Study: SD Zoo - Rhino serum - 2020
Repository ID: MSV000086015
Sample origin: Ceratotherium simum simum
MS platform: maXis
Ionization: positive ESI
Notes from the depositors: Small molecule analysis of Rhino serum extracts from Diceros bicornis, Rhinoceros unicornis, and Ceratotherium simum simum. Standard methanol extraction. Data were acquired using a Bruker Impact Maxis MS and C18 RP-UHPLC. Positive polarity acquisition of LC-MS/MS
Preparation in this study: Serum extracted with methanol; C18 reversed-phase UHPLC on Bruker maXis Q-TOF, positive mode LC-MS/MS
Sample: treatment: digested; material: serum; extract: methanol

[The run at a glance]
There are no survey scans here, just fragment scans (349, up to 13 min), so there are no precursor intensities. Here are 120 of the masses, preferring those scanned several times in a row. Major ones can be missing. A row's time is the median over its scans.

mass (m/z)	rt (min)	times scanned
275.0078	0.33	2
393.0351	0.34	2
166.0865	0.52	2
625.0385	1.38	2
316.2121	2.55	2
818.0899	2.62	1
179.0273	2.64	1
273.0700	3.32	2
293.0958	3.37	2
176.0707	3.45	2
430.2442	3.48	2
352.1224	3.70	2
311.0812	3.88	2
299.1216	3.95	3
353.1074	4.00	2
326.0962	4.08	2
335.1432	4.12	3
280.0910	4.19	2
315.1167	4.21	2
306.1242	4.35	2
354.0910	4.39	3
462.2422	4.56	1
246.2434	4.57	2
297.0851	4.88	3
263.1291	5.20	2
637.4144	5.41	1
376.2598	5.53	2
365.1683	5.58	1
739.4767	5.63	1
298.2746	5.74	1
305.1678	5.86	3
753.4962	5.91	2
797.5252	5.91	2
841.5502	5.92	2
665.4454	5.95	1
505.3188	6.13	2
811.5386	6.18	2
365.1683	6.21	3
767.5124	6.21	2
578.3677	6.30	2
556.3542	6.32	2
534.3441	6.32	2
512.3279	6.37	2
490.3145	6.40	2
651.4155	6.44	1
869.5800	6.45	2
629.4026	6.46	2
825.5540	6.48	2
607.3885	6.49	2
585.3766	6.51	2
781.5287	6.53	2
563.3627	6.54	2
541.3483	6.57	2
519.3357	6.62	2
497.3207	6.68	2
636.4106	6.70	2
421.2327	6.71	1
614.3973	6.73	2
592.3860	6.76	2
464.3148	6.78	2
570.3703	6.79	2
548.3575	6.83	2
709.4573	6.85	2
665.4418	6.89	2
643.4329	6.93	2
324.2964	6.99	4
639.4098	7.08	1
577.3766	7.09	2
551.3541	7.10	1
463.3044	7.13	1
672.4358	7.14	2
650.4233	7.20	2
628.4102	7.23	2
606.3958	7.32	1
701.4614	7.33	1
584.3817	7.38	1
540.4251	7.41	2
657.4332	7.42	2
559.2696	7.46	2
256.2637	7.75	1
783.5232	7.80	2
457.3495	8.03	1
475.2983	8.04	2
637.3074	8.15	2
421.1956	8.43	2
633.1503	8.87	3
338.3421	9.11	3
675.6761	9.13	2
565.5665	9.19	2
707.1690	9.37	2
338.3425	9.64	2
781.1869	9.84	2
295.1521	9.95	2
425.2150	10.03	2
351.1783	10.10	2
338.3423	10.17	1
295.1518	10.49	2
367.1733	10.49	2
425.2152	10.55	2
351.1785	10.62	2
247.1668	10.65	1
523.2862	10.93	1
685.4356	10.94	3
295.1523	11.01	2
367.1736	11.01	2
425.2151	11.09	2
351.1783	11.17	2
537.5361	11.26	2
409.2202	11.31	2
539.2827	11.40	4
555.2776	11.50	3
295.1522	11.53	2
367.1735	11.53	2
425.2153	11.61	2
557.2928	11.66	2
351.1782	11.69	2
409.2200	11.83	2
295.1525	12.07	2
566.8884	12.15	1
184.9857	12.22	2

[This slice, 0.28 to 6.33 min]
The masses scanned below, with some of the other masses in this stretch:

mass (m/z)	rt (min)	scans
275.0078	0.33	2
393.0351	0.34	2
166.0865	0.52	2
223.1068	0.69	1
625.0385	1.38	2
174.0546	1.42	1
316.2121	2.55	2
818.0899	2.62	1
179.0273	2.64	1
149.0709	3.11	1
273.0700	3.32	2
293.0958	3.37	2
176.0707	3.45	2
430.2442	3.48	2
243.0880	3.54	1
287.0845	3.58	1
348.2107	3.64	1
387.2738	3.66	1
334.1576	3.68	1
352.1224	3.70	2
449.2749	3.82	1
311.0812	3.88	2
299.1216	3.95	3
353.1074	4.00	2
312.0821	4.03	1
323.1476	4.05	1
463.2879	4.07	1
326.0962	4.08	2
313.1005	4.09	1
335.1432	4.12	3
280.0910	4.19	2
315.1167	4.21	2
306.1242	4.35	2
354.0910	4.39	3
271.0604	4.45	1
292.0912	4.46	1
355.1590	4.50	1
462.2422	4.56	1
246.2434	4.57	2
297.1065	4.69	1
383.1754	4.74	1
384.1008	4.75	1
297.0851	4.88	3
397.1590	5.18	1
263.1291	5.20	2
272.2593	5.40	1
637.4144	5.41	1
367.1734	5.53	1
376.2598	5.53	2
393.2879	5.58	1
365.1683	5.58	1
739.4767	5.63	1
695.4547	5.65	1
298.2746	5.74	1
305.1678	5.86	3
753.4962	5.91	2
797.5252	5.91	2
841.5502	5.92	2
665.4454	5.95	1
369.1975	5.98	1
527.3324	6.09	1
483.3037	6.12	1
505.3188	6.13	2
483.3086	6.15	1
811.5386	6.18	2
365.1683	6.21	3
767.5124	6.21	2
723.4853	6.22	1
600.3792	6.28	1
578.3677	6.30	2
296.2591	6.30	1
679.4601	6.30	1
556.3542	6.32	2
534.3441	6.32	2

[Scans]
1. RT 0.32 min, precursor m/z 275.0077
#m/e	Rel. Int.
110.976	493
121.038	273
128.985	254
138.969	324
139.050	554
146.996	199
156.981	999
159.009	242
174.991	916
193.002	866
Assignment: Reads as metal adduct ion.

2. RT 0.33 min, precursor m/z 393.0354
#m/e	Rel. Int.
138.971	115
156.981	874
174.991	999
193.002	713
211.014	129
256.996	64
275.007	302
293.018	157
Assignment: Tentative formulas, best first: C11H13N4O10S+, score 0.58. If right, neutral C11H12N4O10S, [M+H]+. If C11H13N4O10S+: assigned product ions: 293.018 C7H9N4O7S+, 256.996 C6H9O9S+.

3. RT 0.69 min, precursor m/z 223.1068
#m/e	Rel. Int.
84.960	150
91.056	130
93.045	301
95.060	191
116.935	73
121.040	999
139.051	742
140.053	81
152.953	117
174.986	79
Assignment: Low-mass fragments fit 139.051 C6H7N2O2+, 95.060 C5H7N2+, 93.045 C5H5N2+.

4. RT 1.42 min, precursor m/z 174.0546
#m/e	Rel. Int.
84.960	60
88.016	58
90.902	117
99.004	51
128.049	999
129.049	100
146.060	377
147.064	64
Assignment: [M+H]+ of C10H7NO2; best candidate, uncertain: 2-quinolinecarboxylic acid, O=C(O)c1ccc2ccccc2n1.
Ranked candidates for C10H7NO2 [M+H]+:
  64% 2-quinolinecarboxylic acid, O=C(O)c1ccc2ccccc2n1
  36% something else
Assigned peaks:
  m/z 128.049 C9H6N+ (loss of CH2O2)
  m/z 146.060 C9H8NO+ (loss of CO)

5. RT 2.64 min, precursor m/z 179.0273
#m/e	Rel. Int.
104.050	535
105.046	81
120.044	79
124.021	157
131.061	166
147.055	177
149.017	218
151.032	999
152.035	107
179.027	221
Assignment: Tentative composition C8H7N2OS+.
Assigned peaks:
  m/z 104.050 C7H6N+ (loss of CHNOS)
  m/z 120.044 C7H6NO+ (loss of CHNS)
  m/z 124.021 C6H6NS+ (loss of C2HNO)
  m/z 147.055 C8H7N2O+ (loss of S)
  m/z 149.017 C7H5N2S+ (loss of CH2O)
  m/z 151.032 C7H7N2S+ (loss of CO)
  m/z 179.027 C8H7N2OS+ precursor

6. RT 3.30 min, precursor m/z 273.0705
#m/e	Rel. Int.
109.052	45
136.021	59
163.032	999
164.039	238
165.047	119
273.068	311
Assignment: Tentative composition C14H13N2O2S+.
Assigned peaks:
  m/z 136.021 C7H6NS+ (loss of C7H7NO2)
  m/z 163.032 C8H7N2S+ (loss of C6H6O2)
  m/z 273.068 C14H13N2O2S+ precursor

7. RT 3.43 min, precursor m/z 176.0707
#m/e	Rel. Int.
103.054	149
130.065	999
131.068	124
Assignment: [M+H]+ of C10H9NO2, probably Indole-3-acetic acid, O=C(O)Cc1c[nH]c2ccccc12. Likely class: Indoles and derivatives.
Ranked candidates for C10H9NO2 [M+H]+:
  71% Indole-3-acetic acid, O=C(O)Cc1c[nH]c2ccccc12
  29% something else
Assigned peaks:
  m/z 103.054 C8H7+ (loss of C2H3NO2)
  m/z 130.065 C9H8N+ indolylmethyl (quinolinium)

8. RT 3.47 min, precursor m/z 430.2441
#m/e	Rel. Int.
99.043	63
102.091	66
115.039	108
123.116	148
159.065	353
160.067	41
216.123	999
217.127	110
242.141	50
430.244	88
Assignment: [M+H]+ of C21H35NO8, probably COC(=O)CCC(=O)OCCN1C(C)(C)CC(OC(=O)CCC(=O)OC)CC1(C)C.
Ranked candidates for C21H35NO8 [M+H]+:
  78% COC(=O)CCC(=O)OCCN1C(C)(C)CC(OC(=O)CCC(=O)OC)CC1(C)C
  22% something else
Assigned peaks:
  m/z 99.043 C5H7O2+
  m/z 102.091 C5H12NO+
  m/z 115.039 C5H7O3+ (*C(=O)CCC(=O)OC)
  m/z 123.116 C9H15+
  m/z 159.065 C7H11O4+ (*CCOC(=O)CCC(=O)OC)
  m/z 216.123 C10H18NO4+
  m/z 430.244 C21H36NO8+ precursor

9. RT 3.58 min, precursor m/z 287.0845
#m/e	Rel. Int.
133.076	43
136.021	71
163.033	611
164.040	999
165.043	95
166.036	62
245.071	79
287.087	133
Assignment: Not annotated.

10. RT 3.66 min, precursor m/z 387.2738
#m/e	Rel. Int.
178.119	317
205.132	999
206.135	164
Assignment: Tentative composition C20H36N4NaO2+. This scan alone may not settle the call.

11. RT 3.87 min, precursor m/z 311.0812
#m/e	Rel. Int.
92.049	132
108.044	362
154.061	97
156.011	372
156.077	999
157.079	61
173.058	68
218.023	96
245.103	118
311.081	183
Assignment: [M+H]+ of C12H14N4O4S, probably Sulfadimethoxine, COc1cc(NS(=O)(=O)c2ccc(N)cc2)nc(OC)n1. Likely class: Benzene and substituted derivatives.
Ranked candidates for C12H14N4O4S [M+H]+:
  79% Sulfadimethoxine, COc1cc(NS(=O)(=O)c2ccc(N)cc2)nc(OC)n1
  9% sulphamoprine, COc1cc(OC)nc(NS(=O)(=O)c2ccc(N)cc2)n1
  5% Sulfadoxine, COc1ncnc(NS(=O)(=O)c2ccc(N)cc2)c1OC
  7% something else
Assigned peaks:
  m/z 92.049 C6H6N+ (*c1ccc(N)cc1)
  m/z 108.044 C6H6NO+
  m/z 154.061 C6H8N3O2+ (*Nc1cc(OC)nc(OC)n1)
  m/z 156.011 C6H6NO2S+ (*S(=O)(=O)c1ccc(N)cc1)
  m/z 156.077 C6H10N3O2+ (*Nc1cc(OC)nc(OC)n1)
  m/z 218.023 C6H8N3O4S+ (*S(=O)(=O)Nc1cc(OC)nc(OC)n1)
  m/z 245.103 C12H13N4O2+ (loss of H2O2S)
  m/z 311.081 C12H15N4O4S+ precursor

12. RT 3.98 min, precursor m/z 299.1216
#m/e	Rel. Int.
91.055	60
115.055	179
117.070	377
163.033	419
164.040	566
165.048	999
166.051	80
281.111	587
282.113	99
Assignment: [M+H]+ of C17H18N2OS; best candidate, uncertain: Cc1ccc2nc(SCC(C)(O)c3ccccc3)[nH]c2c1. Likely class: Benzimidazoles.
Ranked candidates for C17H18N2OS [M+H]+:
  64% Cc1ccc2nc(SCC(C)(O)c3ccccc3)[nH]c2c1
  36% something else
Assigned peaks:
  m/z 91.055 C7H7+
  m/z 115.055 C9H7+ (loss of C8H12N2OS)
  m/z 117.070 C9H9+ (loss of C8H10N2OS)
  m/z 163.033 C8H7N2S+ (loss of C9H12O)
  m/z 164.040 C8H8N2S+•
  m/z 165.048 C8H9N2S+ (loss of C9H10O)
  m/z 281.111 C17H17N2S+ (loss of H2O)

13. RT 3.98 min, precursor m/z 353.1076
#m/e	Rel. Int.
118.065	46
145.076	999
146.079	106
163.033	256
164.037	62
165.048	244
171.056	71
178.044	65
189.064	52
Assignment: Tentative composition C18H17N4O2S+.
Assigned peaks:
  m/z 118.065 C8H8N+
  m/z 145.076 C9H9N2+
  m/z 163.033 C8H7N2S+ (loss of C10H10N2O2)
  m/z 165.048 C8H9N2S+ (loss of C10H8N2O2)

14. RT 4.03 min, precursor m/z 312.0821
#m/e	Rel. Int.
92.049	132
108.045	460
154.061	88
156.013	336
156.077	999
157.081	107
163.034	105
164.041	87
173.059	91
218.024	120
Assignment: Low-mass fragments fit 156.077 C6H10N3O2+, 154.061 C6H8N3O2+, 108.045 C6H6NO+, 92.049 C6H6N+.

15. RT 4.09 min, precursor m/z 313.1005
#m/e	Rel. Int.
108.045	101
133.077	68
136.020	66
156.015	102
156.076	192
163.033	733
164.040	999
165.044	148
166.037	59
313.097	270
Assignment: Tentative composition C17H17N2O2S+.
Assigned peaks:
  m/z 108.045 C6H6NO+
  m/z 163.033 C8H7N2S+ (loss of C9H10O2)
  m/z 164.040 C8H8N2S+•
  m/z 313.097 C17H17N2O2S+ precursor

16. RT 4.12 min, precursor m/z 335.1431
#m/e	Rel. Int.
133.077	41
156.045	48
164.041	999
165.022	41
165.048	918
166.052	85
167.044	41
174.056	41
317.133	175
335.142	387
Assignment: Tentative formulas, best first: C17H23N2O3S+, score 0.85. If right, neutral C17H22N2O3S, [M+H]+. If C17H23N2O3S+: fragment formulas: 317.133 C17H21N2O2S+, 174.056 C10H8NO2+, 165.048 C8H9N2S+, 156.045 C10H6NO+. Neutral losses: H2O to 317.133.

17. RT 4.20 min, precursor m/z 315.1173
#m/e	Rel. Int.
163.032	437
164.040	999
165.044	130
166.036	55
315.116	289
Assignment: Likely formula C17H18N2O2S ([M+H]+, ion C17H19N2O2S+).
Assigned peaks:
  m/z 163.032 C8H7N2S+ (loss of C9H12O2)
  m/z 164.040 C8H8N2S+•
  m/z 315.116 C17H19N2O2S+ precursor

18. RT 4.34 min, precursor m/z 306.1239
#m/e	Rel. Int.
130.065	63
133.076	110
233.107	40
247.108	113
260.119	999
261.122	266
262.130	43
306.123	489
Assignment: Low-mass fragments fit 133.076 C8H9N2+, 130.065 C9H8N+.

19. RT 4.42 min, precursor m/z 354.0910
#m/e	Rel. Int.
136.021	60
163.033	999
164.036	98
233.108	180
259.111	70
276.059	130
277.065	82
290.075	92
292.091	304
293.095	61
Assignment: Tentative composition C18H16N3O3S+.
Assigned peaks:
  m/z 136.021 C7H6NS+
  m/z 163.033 C8H7N2S+ (loss of C10H9NO3)
  m/z 276.059 C16H10N3S+ (loss of C2H6O3)
  m/z 277.065 C13H13N2O3S+ (loss of C5H3N)
  m/z 290.075 C17H12N3S+ (loss of CH2O2 + H2O)

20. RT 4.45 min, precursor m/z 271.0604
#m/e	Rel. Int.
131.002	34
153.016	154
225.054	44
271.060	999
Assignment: Ion formula C15H11O5+; adduct and structure open.

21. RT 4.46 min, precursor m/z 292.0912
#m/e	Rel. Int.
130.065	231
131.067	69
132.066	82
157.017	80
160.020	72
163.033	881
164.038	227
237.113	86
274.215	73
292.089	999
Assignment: Low-mass fragments fit 130.065 C9H8N+. Possible markers: 130.065 (indole methylene).

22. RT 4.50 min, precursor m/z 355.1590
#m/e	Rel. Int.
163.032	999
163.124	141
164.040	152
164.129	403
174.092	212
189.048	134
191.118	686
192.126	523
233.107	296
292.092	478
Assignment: Tentative formulas, best first: C19H23N4OS+, score 0.79. If right, neutral C19H22N4OS, [M+H]+. If C19H23N4OS+: fragments: 233.107 C16H13N2+, 191.118 C11H15N2O+, 189.048 C10H9N2S+, 174.092 C11H12NO+, 163.032 C8H7N2S+.

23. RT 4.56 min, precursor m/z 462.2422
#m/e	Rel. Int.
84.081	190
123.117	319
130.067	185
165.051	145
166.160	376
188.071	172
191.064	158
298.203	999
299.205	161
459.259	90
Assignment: Low-mass fragments fit 123.117 C9H15+, 84.081 C5H10N+. Possible markers: 84.081 (lysine or pipecolate immonium).

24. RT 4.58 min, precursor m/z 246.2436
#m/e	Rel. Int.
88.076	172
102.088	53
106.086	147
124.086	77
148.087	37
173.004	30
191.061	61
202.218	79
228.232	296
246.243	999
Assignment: Ion formula C14H32NO2+; adduct and structure open. This scan alone may not settle the call.
Assigned peaks:
  m/z 228.232 C14H30NO+ (loss of H2O)
  m/z 246.243 C14H32NO2+ precursor

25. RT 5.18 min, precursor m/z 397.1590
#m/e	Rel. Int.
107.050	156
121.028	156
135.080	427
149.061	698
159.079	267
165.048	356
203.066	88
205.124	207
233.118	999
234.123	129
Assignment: Tentative composition C22H25N2O3S+.
Assigned peaks:
  m/z 107.050 C7H7O+
  m/z 121.028 C7H5O2+
  m/z 135.080 C9H11O+
  m/z 165.048 C8H9N2S+
  m/z 233.118 C14H17O3+ (loss of C8H8N2S)

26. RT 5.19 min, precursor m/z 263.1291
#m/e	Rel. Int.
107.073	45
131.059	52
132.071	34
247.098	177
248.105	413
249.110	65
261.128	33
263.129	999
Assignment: Tentative composition C15H19O4+. This scan alone may not settle the call.
Assigned peaks:
  m/z 248.105 C14H16O4+•
  m/z 263.129 C15H19O4+ precursor

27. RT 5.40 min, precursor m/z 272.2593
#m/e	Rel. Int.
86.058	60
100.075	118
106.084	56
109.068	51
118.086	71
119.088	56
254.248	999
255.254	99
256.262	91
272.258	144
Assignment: Likely formula C16H33NO2 ([M+H]+, ion C16H34NO2+).
Ranked candidates for C16H33NO2 [M+H]+:
  11% CCCCCCCCCCCCN1CCOC(O)C1 (in silico)
  89% something else
Assigned peaks:
  m/z 100.075 C5H10NO+ (loss of C11H24O)
  m/z 118.086 C5H12NO2+ (loss of C11H22)
  m/z 254.248 C16H32NO+ (loss of H2O)
  m/z 272.258 C16H34NO2+ precursor

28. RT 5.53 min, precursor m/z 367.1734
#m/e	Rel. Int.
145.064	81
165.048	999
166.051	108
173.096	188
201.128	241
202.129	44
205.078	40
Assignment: Tentative composition C17H28NaO7+. This spectrum alone may not be enough to confirm it. Some main peaks are unassigned, so the spectrum may be mixed.

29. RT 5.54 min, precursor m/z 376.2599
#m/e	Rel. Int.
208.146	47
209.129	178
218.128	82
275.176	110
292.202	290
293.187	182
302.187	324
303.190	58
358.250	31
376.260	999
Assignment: [M+H]+ of C21H33N3O3, probably CC(C)(C)C(=O)Nc1cc(NC(=O)C(C)(C)C)cc(NC(=O)C(C)(C)C)c1. Likely class: Benzene and substituted derivatives.
Ranked candidates for C21H33N3O3 [M+H]+:
  71% CC(C)(C)C(=O)Nc1cc(NC(=O)C(C)(C)C)cc(NC(=O)C(C)(C)C)c1
  29% something else
Assigned peaks:
  m/z 208.146 C13H20O2+•
  m/z 209.129 C11H17N2O2+ (loss of C10H17NO)
  m/z 218.128 C12H16N3O+ (loss of C9H18O2)
  m/z 275.176 C16H23N2O2+ (*c1cc(NC(=O)C(C)(C)C)cc(NC(=O)C(C)(C)C)c1)
  m/z 292.202 C16H26N3O2+ (*Nc1cc(NC(=O)C(C)(C)C)cc(NC(=O)C(C)(C)C)c1)
  m/z 302.187 C19H26O3+•
  m/z 376.260 C21H34N3O3+ precursor

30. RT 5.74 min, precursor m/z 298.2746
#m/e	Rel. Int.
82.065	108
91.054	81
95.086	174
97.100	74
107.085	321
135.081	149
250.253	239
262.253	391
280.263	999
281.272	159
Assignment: Tentatively the lipid SPB 18:2;O2 (C18H35NO2, [M+H]+).
Assigned peaks:
  m/z 82.065 C5H8N+
  m/z 91.054 C7H7+
  m/z 95.086 C7H11+
  m/z 107.085 C8H11+
  m/z 135.081 C9H11O+
  m/z 250.253 C17H32N+ (loss of CH4O2)
  m/z 262.253 C18H32N+ (loss of 2 H2O)
  m/z 280.263 C18H34NO+ (loss of H2O)

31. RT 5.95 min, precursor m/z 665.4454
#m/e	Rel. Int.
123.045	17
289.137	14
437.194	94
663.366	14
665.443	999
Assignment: Tentative composition C39H58FN4O4+. This scan alone may not settle the call.

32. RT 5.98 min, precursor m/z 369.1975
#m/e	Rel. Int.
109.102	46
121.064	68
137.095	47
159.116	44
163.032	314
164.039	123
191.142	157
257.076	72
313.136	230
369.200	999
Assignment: Tentative composition C22H29N2OS+.
Assigned peaks:
  m/z 109.102 C8H13+
  m/z 121.064 C8H9O+
  m/z 137.095 C9H13O+
  m/z 159.116 C12H15+
  m/z 163.032 C8H7N2S+
  m/z 164.039 C8H8N2S+•
  m/z 191.142 C13H19O+ (loss of C9H10N2S)
  m/z 313.136 C18H21N2OS+ (loss of C4H8)
  m/z 369.200 C22H29N2OS+ precursor

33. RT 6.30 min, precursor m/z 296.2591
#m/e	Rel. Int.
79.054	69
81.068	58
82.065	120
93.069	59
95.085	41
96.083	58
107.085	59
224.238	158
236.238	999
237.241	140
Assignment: Neutral losses: C2H4O2 to 236.238. Low-mass fragments fit 107.085 C8H11+, 82.065 C5H8N+, 79.054 C6H7+.

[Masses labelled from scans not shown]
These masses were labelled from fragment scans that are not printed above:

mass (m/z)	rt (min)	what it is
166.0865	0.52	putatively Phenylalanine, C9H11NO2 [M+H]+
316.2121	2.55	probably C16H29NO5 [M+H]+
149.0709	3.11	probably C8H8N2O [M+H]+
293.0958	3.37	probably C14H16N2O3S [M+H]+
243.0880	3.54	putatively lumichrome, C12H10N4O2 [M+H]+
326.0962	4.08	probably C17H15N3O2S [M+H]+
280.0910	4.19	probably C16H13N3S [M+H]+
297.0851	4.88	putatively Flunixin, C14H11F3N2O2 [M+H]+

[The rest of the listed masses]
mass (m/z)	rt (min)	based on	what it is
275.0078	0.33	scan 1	probably a metal adduct ion
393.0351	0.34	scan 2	unknown
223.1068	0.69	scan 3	unknown
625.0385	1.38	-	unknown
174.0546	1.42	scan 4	tentatively 2-quinolinecarboxylic acid, C10H7NO2 [M+H]+
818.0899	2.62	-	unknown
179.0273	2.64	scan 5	tentatively C8H7N2OS+
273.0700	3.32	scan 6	tentatively C14H13N2O2S+
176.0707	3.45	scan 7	likely Indole-3-acetic acid, C10H9NO2 [M+H]+
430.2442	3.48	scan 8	likely COC(=O)CCC(=O)OCCN1C(C)(C)CC(OC(=O)CCC(=O)OC)CC1(C)C, C21H35NO8 [M+H]+, usually a lab contaminant
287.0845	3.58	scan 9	unknown
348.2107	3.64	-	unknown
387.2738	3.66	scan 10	tentatively C20H36N4NaO2+
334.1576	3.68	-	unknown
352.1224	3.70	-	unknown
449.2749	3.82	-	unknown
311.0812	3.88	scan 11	likely Sulfadimethoxine, C12H14N4O4S [M+H]+, often an added standard
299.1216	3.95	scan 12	tentatively Cc1ccc2nc(SCC(C)(O)c3ccccc3)[nH]c2c1, C17H18N2OS [M+H]+
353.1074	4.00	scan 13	tentatively C18H17N4O2S+
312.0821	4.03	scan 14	unknown
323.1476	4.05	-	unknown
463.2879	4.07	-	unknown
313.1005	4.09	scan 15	tentatively C17H17N2O2S+
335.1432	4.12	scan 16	unknown
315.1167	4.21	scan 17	probably C17H18N2O2S [M+H]+
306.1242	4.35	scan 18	unknown
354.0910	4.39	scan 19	tentatively C18H16N3O3S+
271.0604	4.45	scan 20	probably C15H11O5+
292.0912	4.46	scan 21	unknown
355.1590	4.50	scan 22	unknown
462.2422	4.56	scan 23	unknown
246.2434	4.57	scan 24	probably C14H32NO2+
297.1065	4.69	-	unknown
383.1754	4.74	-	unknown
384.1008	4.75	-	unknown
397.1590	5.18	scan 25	tentatively C22H25N2O3S+
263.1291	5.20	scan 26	tentatively C15H19O4+
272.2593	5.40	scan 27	probably C16H33NO2 [M+H]+
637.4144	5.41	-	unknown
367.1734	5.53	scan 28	tentatively C17H28NaO7+ (the spectrum may be mixed)
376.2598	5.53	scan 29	likely CC(C)(C)C(=O)Nc1cc(NC(=O)C(C)(C)C)cc(NC(=O)C(C)(C)C)c1, C21H33N3O3 [M+H]+, usually a lab contaminant
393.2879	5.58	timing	probably [M+NH4]+ of the molecule that gives 376.2598 (C21H33N3O3), usually a lab contaminant
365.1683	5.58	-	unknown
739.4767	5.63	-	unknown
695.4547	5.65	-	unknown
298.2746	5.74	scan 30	tentatively SPB 18:2;O2, C18H35NO2 [M+H]+
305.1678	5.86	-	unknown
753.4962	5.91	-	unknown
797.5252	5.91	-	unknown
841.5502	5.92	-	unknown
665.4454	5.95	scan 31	tentatively C39H58FN4O4+
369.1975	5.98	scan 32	tentatively C22H29N2OS+
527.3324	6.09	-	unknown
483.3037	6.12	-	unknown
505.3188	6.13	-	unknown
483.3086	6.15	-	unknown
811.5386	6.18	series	probably an ethoxylated polymer, one of a series with steps of C2H4O
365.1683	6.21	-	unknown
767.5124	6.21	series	probably an ethoxylated polymer, one of a series with steps of C2H4O
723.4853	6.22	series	probably an ethoxylated polymer, one of a series with steps of C2H4O
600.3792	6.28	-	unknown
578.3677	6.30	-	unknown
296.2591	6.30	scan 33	unknown
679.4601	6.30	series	probably an ethoxylated polymer, one of a series with steps of C2H4O
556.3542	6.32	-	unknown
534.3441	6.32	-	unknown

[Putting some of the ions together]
- At 5.53 min, 2 masses probably come from one molecule, likely CC(C)(C)C(=O)Nc1cc(NC(=O)C(C)(C)C)cc(NC(=O)C(C)(C)C)c1 (C21H33N3O3), usually a lab contaminant: 376.2598 [M+H]+ and 393.2879 [M+NH4]+.